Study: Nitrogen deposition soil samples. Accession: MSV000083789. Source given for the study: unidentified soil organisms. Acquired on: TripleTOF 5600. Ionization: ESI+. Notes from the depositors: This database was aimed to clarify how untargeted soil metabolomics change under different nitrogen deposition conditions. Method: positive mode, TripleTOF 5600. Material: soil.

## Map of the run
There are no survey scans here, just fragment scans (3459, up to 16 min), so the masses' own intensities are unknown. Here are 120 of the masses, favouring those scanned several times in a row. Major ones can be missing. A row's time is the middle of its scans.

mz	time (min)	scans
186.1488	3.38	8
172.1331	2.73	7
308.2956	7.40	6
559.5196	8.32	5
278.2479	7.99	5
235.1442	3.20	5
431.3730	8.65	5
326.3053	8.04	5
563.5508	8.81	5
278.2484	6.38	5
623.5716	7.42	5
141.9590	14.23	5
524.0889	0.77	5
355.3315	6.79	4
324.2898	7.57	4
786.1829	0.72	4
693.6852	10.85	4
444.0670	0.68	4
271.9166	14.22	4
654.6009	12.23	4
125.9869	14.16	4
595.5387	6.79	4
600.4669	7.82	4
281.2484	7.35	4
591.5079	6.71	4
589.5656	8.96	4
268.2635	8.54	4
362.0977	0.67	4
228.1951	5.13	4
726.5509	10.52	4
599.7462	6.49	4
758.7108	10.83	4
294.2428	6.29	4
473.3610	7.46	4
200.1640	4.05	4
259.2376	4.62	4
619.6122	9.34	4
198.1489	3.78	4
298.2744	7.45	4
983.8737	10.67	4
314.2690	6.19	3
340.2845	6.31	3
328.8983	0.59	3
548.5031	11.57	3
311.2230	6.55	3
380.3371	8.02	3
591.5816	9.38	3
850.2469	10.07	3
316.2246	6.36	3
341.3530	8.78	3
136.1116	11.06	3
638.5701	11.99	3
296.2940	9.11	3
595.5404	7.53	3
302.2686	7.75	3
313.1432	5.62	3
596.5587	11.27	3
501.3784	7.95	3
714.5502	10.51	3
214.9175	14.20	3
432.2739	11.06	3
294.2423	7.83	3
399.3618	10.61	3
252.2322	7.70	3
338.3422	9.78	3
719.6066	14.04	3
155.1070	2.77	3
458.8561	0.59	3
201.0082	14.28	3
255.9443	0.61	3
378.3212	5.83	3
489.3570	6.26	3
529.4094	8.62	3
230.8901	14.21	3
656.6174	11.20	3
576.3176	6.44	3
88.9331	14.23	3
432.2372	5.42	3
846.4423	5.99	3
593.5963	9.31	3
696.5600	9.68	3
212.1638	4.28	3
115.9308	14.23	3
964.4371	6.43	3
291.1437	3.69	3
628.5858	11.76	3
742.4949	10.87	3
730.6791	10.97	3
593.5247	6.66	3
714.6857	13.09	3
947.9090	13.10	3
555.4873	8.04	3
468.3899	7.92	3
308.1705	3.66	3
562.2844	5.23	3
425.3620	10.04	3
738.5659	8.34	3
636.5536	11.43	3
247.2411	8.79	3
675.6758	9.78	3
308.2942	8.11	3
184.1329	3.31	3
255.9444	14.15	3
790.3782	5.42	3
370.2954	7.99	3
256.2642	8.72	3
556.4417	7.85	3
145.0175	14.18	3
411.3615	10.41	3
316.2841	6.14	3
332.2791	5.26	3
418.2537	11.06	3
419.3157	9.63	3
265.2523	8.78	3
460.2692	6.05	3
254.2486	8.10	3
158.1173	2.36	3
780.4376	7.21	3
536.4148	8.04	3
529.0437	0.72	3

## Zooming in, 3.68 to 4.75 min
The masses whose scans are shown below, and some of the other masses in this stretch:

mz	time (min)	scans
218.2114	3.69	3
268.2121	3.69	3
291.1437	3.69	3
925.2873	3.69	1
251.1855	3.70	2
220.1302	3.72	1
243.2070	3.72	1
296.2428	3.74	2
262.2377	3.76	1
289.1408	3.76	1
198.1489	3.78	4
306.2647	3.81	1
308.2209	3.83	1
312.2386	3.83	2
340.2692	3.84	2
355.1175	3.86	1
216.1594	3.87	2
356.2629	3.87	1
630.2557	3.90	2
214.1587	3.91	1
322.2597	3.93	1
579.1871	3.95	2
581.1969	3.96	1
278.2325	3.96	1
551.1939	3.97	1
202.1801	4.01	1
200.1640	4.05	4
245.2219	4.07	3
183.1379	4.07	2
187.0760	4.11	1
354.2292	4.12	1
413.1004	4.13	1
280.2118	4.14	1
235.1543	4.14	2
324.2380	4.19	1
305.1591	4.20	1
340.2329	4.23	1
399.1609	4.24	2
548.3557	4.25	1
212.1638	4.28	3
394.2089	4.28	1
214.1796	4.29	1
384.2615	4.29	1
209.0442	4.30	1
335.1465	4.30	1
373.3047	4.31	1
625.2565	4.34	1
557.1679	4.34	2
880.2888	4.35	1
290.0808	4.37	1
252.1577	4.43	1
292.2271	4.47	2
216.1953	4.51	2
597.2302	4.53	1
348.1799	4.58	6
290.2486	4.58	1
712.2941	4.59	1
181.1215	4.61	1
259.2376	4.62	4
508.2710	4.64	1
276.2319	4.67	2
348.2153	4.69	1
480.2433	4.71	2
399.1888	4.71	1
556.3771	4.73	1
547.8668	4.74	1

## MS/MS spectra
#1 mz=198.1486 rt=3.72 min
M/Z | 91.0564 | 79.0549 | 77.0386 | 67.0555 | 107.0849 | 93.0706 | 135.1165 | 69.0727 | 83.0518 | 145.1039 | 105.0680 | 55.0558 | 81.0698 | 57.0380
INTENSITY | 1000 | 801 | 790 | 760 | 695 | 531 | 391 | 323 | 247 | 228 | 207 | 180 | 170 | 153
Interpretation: Composition C11H20NO2+; not identified further. Estimated probability 1.00.
Peak formulas, by exact mass: 67.0555 C5H7+; 77.0386 C6H5+; 79.0549 C6H7+; 81.0698 C6H9+; 93.0706 C7H9+; 107.0849 C8H11+ (loss of C3H9NO2); 135.1165 C10H15+ (loss of CH5NO2)

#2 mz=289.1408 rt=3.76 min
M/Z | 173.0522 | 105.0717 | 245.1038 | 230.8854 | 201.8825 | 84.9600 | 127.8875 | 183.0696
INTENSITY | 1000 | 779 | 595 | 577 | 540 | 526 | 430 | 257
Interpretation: Composition C12H26KO5+; not identified further. This ion alone may not settle the call.

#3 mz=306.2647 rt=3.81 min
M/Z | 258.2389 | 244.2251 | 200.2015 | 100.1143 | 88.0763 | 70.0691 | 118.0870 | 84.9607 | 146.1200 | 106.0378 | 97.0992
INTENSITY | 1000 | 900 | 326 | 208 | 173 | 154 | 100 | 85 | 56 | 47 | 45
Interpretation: By mass alone: 118.0870 C5H12NO2+, 88.0763 C4H10NO+. No confident formula. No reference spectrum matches.

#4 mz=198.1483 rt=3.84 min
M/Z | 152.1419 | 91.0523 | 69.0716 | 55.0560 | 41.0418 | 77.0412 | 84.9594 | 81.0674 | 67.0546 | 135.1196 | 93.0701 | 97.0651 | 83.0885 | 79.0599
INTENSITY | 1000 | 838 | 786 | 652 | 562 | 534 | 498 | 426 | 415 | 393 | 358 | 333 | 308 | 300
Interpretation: Composition C11H20NO2+; not identified further. A better scan would help confirm this. Much of the strong signal is not assigned to this ion.

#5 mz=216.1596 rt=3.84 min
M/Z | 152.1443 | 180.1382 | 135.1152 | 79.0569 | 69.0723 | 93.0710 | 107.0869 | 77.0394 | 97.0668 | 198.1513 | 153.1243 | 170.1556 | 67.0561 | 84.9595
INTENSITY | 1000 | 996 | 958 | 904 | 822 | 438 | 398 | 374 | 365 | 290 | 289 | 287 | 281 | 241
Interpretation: Composition C11H22NO3+; not identified further. A better scan would help confirm this. Much of the strong signal is not assigned to this ion.

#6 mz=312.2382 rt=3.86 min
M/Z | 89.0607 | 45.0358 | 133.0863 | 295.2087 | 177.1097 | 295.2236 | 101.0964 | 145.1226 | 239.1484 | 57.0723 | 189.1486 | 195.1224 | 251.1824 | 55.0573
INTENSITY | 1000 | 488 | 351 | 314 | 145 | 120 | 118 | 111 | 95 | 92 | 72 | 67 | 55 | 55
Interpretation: C14H34NO6+; most likely C14H30O6 as [M+NH4]+. No structure assigned. Estimated probability 0.92. Class: Organooxygen compounds.
Structure candidates for C14H30O6 [M+NH4]+, most likely first: 2-[2-[2-[2-(2-butoxyethoxy)ethoxy]ethoxy]ethoxy]ethanol, CCCCOCCOCCOCCOCCOCCO 0.46; not listed 0.54
Peak formulas, by exact mass: 89.0607 C4H9O2+; 101.0964 C6H13O+; 133.0863 C6H13O3+; 145.1226 C8H17O2+; 195.1224 C8H19O5+; 239.1484 C10H23O6+ (loss of C4H11N)

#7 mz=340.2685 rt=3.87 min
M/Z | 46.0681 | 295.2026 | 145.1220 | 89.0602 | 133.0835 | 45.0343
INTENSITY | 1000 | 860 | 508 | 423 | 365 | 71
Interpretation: By mass alone: 89.0602 C4H9O2+, 45.0343 C2H5O+. No confident formula. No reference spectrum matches.

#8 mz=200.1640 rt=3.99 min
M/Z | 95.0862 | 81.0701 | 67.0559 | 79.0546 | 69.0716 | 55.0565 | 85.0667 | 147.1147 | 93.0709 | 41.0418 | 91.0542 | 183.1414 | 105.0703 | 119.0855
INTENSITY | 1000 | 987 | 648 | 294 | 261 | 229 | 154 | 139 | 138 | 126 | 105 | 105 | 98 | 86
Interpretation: Composition C11H22NO2+; not identified further. A better scan would help confirm this. Estimated probability 0.97.
Peak formulas, by exact mass: 79.0546 C6H7+; 81.0701 C6H9+; 91.0542 C7H7+; 93.0709 C7H9+; 95.0862 C7H11+; 105.0703 C8H9+; 119.0855 C9H11+

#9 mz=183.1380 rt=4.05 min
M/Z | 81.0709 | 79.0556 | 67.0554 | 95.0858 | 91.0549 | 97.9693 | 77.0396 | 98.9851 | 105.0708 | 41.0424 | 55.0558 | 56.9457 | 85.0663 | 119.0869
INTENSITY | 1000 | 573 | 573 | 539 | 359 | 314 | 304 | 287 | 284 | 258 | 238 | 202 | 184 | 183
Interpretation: Composition C11H19O2+; not identified further. Estimated probability 1.00.
Peak formulas, by exact mass: 67.0554 C5H7+; 77.0396 C6H5+; 79.0556 C6H7+; 81.0709 C6H9+; 85.0663 C5H9O+ (loss of C6H10O); 91.0549 C7H7+; 95.0858 C7H11+ (loss of C4H8O2); 105.0708 C8H9+; 119.0869 C9H11+

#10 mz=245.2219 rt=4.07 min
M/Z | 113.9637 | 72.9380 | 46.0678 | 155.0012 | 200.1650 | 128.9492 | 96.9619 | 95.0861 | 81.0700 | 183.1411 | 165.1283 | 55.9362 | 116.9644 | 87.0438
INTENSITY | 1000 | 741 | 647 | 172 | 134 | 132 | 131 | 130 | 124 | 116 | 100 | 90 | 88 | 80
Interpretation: Precursor loses C2H7N to 200.1650. By mass alone: 87.0438 C4H7O2+. No confident formula. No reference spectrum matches.

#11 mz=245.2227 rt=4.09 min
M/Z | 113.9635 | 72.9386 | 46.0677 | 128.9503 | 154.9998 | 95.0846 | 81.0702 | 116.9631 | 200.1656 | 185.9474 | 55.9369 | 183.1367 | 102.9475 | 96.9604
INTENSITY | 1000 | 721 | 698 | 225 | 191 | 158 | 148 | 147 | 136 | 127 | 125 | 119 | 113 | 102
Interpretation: Precursor loses C2H7N to 200.1656. By mass alone: 81.0702 C6H9+. No confident formula. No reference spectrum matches.

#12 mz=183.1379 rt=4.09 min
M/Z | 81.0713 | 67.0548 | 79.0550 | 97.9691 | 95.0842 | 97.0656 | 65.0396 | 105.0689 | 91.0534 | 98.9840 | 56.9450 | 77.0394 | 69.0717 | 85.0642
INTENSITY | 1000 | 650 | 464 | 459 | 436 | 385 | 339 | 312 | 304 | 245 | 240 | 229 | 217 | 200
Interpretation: C11H19O2+; most likely C11H18O2 as [M+H]+. No structure assigned. Estimated probability 0.86.
Peak formulas, by exact mass: 65.0396 C5H5+; 67.0548 C5H7+; 77.0394 C6H5+; 79.0550 C6H7+; 81.0713 C6H9+; 85.0642 C5H9O+ (loss of C6H10O); 91.0534 C7H7+; 97.0656 C6H9O+ (loss of C5H10O); 105.0689 C8H9+

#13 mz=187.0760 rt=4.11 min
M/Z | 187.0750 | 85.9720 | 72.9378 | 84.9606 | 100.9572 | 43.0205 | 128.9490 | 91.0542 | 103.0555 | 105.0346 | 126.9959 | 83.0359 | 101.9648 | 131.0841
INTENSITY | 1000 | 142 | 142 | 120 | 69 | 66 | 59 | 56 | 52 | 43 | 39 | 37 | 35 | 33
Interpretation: By mass alone: 103.0555 C8H7+, 91.0542 C7H7+. No confident formula. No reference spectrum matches.

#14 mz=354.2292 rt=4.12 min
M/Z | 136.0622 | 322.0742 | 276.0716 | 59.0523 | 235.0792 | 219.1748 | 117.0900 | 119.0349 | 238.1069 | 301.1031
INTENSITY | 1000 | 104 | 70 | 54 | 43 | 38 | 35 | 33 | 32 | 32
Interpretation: No confident formula. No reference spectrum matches.

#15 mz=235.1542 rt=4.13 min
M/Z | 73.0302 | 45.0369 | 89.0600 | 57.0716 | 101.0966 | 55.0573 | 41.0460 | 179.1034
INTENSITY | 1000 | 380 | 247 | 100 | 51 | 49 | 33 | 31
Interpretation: Composition C11H23O5+; not identified further. This ion alone may not settle the call. Much of the strong signal is not assigned to this ion.

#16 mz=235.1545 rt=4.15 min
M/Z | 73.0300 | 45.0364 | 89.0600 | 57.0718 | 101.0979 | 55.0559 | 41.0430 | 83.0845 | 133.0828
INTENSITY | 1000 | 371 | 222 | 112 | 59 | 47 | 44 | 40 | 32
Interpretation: Composition C11H23O5+; not identified further. This ion alone may not settle the call. Much of the strong signal is not assigned to this ion.

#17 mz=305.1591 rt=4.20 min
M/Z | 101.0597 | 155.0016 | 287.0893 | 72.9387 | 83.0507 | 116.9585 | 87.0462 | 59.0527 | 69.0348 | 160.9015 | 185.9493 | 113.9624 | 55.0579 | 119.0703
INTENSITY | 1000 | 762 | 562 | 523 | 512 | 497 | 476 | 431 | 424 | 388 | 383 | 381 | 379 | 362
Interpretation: By mass alone: 119.0703 C5H11O3+, 69.0348 C4H5O+. No confident formula. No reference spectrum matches.

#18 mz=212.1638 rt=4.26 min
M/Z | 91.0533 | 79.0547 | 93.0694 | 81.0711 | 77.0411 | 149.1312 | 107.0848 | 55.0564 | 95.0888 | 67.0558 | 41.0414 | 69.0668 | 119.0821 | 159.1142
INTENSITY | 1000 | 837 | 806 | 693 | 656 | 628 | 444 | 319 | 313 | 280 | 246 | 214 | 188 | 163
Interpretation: Composition C12H22NO2+; not identified further. A better scan would help confirm this. Estimated probability 0.94.
Peak formulas, by exact mass: 79.0547 C6H7+; 81.0711 C6H9+; 91.0533 C7H7+; 93.0694 C7H9+; 107.0848 C8H11+

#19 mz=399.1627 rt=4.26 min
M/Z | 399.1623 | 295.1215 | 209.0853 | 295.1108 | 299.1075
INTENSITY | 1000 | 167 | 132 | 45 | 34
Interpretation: Composition C17H28NaO9+; not identified further. A better scan would help confirm this.

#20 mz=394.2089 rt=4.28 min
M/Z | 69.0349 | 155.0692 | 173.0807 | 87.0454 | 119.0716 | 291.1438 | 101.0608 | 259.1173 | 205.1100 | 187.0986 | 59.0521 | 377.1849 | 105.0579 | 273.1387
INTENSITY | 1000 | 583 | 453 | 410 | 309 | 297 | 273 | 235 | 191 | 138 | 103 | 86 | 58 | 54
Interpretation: C17H32NO9+; most likely C17H28O9 as [M+NH4]+. No structure assigned. Estimated probability 0.96.
Structure candidates for C17H28O9 [M+NH4]+, most likely first: COC(=O)CC(C)OC(=O)CC(C)OC(=O)CC(C)OC(=O)CC(C)O (in silico) 0.18; not listed 0.82
Peak formulas, by exact mass: 69.0349 C4H5O+; 87.0454 C4H7O2+; 101.0608 C5H9O2+; 119.0716 C5H11O3+; 173.0807 C8H13O4+; 187.0986 C12H13NO+•; 205.1100 C12H15NO2+•; 259.1173 C12H19O6+; 291.1438 C13H23O7+

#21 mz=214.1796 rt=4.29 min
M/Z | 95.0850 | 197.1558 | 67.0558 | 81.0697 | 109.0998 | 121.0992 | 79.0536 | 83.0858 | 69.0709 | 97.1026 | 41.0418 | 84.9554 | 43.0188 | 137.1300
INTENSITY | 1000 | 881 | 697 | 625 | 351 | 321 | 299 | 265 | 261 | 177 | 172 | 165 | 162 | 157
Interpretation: Composition C12H24NO2+; not identified further. A better scan would help confirm this.

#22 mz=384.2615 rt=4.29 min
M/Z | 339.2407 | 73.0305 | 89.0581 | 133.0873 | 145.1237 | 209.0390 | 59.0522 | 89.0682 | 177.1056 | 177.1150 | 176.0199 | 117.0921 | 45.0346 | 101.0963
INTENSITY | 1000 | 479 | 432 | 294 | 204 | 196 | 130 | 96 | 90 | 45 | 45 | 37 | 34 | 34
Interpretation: Ion formula probably C17H38NO8+. A better scan would help confirm this. Estimated probability 0.67.
Structure candidates for C17H34O8 [M+NH4]+, most likely first: CC(C)(C)OC(=O)CCOCCOCCOCCOCCOCCO 0.29; not listed 0.71
Peak formulas, by exact mass: 133.0873 C6H13O3+; 145.1237 C8H17O2+; 339.2407 C16H35O7+ (loss of CH3NO)

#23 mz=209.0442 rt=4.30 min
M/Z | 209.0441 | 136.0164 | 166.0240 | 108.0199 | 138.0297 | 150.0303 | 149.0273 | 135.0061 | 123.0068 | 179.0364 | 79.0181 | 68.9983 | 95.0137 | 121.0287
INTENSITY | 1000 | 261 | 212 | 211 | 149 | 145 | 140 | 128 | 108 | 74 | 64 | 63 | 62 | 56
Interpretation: Composition C10H9O5+; not identified further. Estimated probability 1.00.
Structure candidates, most likely first: 5,6-dimethoxy-1-benzofuran-4,7-dione, COC1=C(OC)C(=O)c2occc2C1=O as [M+H]+ 0.10; COC(=O)c1cc(O)cc(OC)c1C(=O)O as [M+H-H2O]+ (in silico) 0.09; 4,6-dimethoxy-1-benzofuran-2,3-dione, COc1cc(OC)c2c(c1)OC(=O)C2=O as [M+H]+ 0.06; not listed 0.75
Peak formulas, by exact mass: 68.9983 C3HO2+; 79.0181 C5H3O+; 95.0137 C5H3O2+; 108.0199 C6H4O2+•; 121.0287 C7H5O2+ (loss of C3H4O3); 136.0164 C7H4O3+•; 150.0303 C8H6O3+•; 209.0441 C10H9O5+ (precursor)

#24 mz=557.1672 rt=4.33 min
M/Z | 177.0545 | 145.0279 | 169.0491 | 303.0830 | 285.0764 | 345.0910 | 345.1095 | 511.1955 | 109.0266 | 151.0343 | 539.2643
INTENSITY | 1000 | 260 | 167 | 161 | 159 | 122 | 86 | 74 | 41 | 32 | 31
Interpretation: Composition C28H29O12+; not identified further. Estimated probability 0.91.
Peak formulas, by exact mass: 145.0279 C9H5O2+; 169.0491 C8H9O4+; 177.0545 C10H9O3+; 285.0764 C16H13O5+; 345.0910 C25H13O2+

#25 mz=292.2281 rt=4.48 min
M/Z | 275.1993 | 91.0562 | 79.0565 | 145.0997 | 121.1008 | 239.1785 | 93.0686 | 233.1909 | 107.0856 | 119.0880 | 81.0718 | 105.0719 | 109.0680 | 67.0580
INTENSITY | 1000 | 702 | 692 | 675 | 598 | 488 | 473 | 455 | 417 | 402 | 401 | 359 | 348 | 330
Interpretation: Composition C18H30NO2+; not identified further.

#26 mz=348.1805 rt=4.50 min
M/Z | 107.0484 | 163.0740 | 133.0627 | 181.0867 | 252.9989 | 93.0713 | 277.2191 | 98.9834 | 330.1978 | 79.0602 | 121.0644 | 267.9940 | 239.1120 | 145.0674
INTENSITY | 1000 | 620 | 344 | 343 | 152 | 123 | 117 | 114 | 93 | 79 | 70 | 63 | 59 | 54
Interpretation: Composition C19H26NO5+; not identified further. A better scan would help confirm this. Estimated probability 0.93.
Peak formulas, by exact mass: 93.0713 C7H9+; 107.0484 C7H7O+; 121.0644 C8H9O+; 181.0867 C10H13O3+

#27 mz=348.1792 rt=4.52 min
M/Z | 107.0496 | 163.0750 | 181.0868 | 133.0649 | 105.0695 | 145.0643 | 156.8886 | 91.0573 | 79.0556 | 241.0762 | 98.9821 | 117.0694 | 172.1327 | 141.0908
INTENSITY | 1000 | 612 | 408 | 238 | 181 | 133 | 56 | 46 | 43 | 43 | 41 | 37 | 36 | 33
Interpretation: C19H26NO5+; most likely C19H22O5 as [M+NH4]+. No structure assigned. Estimated probability 0.89. Class: Benzene and substituted derivatives.
Structure candidates for C19H22O5 [M+NH4]+, most likely first: OCC(O)COc1ccc(Cc2ccc(OCC3CO3)cc2)cc1 0.59; not listed 0.41
Peak formulas, by exact mass: 79.0556 C6H7+; 105.0695 C8H9+; 107.0496 C7H7O+; 133.0649 C9H9O+; 145.0643 C10H9O+; 163.0750 C10H11O2+; 181.0868 C10H13O3+

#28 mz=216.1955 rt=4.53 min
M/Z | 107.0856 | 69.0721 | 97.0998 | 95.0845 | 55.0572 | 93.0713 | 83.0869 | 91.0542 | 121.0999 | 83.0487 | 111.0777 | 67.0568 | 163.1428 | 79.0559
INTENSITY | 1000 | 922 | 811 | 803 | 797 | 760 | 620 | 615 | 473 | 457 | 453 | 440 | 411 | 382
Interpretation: Composition C12H26NO2+; not identified further. A better scan would help confirm this.

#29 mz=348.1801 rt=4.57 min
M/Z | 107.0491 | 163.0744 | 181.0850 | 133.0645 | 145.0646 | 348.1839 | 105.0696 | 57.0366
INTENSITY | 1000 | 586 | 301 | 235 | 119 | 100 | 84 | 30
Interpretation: C19H26NO5+; most likely C19H22O5 as [M+NH4]+. No structure assigned. Estimated probability 0.89. Class: Benzene and substituted derivatives.
Structure candidates for C19H22O5 [M+NH4]+, most likely first: OCC(O)COc1ccc(Cc2ccc(OCC3CO3)cc2)cc1 0.59; not listed 0.41
Peak formulas, by exact mass: 105.0696 C8H9+; 107.0491 C7H7O+; 133.0645 C9H9O+; 145.0646 C10H9O+; 181.0850 C10H13O3+; 348.1839 C19H26NO5+ (precursor)

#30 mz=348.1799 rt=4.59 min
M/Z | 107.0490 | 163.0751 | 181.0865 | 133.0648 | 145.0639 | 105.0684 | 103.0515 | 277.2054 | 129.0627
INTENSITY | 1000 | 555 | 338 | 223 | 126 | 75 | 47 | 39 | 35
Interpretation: C19H26NO5+; most likely C19H22O5 as [M+NH4]+. No structure assigned. Estimated probability 0.89. Class: Benzene and substituted derivatives.
Structure candidates for C19H22O5 [M+NH4]+, most likely first: OCC(O)COc1ccc(Cc2ccc(OCC3CO3)cc2)cc1 0.59; not listed 0.41
Peak formulas, by exact mass: 107.0490 C7H7O+; 133.0648 C9H9O+; 163.0751 C10H11O2+; 181.0865 C10H13O3+

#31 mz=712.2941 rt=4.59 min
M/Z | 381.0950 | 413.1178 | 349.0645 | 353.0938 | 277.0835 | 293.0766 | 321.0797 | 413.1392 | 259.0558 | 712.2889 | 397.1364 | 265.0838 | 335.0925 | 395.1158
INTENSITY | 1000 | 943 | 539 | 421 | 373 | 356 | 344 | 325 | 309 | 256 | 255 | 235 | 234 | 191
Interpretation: Candidate ion formulas, none certain: C35H47NNaO13+ 0.10. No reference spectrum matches.

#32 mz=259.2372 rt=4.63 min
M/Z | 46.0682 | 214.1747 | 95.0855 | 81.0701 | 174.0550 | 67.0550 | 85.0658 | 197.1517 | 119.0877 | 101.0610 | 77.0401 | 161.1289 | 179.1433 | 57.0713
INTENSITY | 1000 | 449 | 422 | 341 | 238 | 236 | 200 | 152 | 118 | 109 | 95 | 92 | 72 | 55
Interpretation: By mass alone: 85.0658 C5H9O+. No confident formula. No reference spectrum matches.

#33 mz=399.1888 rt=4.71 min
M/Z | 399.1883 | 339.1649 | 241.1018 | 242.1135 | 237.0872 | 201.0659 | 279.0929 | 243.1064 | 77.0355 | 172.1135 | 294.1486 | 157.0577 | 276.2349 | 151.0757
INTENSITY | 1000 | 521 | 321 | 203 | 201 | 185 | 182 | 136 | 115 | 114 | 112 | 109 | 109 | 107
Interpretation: By mass alone: 172.1135 C12H14N+. No confident formula. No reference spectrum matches.

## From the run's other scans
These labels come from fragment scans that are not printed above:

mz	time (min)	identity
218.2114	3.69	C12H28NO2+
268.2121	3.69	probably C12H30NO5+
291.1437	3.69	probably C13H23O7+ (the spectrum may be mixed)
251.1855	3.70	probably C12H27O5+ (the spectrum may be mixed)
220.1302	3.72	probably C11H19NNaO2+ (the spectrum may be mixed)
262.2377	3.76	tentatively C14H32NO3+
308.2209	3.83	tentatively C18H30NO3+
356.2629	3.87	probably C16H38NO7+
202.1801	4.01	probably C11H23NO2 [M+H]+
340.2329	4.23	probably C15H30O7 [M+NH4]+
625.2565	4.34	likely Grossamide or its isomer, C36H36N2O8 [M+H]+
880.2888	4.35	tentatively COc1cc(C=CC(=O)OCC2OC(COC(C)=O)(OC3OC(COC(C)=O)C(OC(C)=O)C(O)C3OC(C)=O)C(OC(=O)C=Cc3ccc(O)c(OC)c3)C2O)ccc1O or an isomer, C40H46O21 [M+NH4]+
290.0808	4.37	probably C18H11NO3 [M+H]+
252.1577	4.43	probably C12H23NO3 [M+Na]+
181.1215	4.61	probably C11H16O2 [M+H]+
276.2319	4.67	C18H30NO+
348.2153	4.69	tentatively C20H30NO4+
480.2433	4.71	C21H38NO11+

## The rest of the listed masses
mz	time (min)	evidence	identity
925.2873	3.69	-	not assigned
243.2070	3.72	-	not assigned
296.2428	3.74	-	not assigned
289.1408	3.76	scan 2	probably C12H26KO5+
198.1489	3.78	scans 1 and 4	C11H20NO2+
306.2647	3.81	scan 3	not assigned
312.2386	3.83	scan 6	probably C14H30O6 [M+NH4]+
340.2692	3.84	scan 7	not assigned
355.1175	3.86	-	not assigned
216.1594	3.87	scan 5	probably C11H22NO3+ (the spectrum may be mixed)
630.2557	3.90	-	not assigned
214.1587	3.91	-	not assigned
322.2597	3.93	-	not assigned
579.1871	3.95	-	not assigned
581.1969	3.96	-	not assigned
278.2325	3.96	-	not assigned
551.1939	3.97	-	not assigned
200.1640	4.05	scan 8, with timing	probably [M+NH4]+ of the molecule that gives 183.1379 (C11H18O2)
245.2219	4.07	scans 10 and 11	not assigned
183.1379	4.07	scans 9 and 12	probably C11H18O2 [M+H]+
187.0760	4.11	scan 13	not assigned
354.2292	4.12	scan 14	not assigned
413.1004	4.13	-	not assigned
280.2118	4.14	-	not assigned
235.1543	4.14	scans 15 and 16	probably C11H23O5+ (the spectrum may be mixed)
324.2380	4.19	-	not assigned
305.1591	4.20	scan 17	not assigned
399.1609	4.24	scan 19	probably C17H28NaO9+
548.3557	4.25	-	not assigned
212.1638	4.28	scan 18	probably C12H22NO2+
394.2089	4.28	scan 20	probably C17H28O9 [M+NH4]+
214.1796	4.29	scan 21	probably C12H24NO2+
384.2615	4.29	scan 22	tentatively C17H38NO8+
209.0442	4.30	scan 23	C10H9O5+
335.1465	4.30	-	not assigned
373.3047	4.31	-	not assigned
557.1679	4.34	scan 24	C28H29O12+
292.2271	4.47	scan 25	probably C18H30NO2+
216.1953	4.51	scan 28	probably C12H26NO2+
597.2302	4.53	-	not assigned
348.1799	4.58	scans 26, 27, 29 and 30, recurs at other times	probably C19H22O5 [M+NH4]+ (perhaps background, or a peak's tail)
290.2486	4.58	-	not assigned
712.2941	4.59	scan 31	not assigned
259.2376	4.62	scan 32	not assigned
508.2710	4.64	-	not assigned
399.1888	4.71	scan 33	not assigned
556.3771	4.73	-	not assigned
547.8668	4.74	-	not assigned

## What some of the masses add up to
- At 4.07 min, 2 masses probably come from one molecule, C11H18O2: 183.1379 [M+H]+ and 200.1640 [M+NH4]+.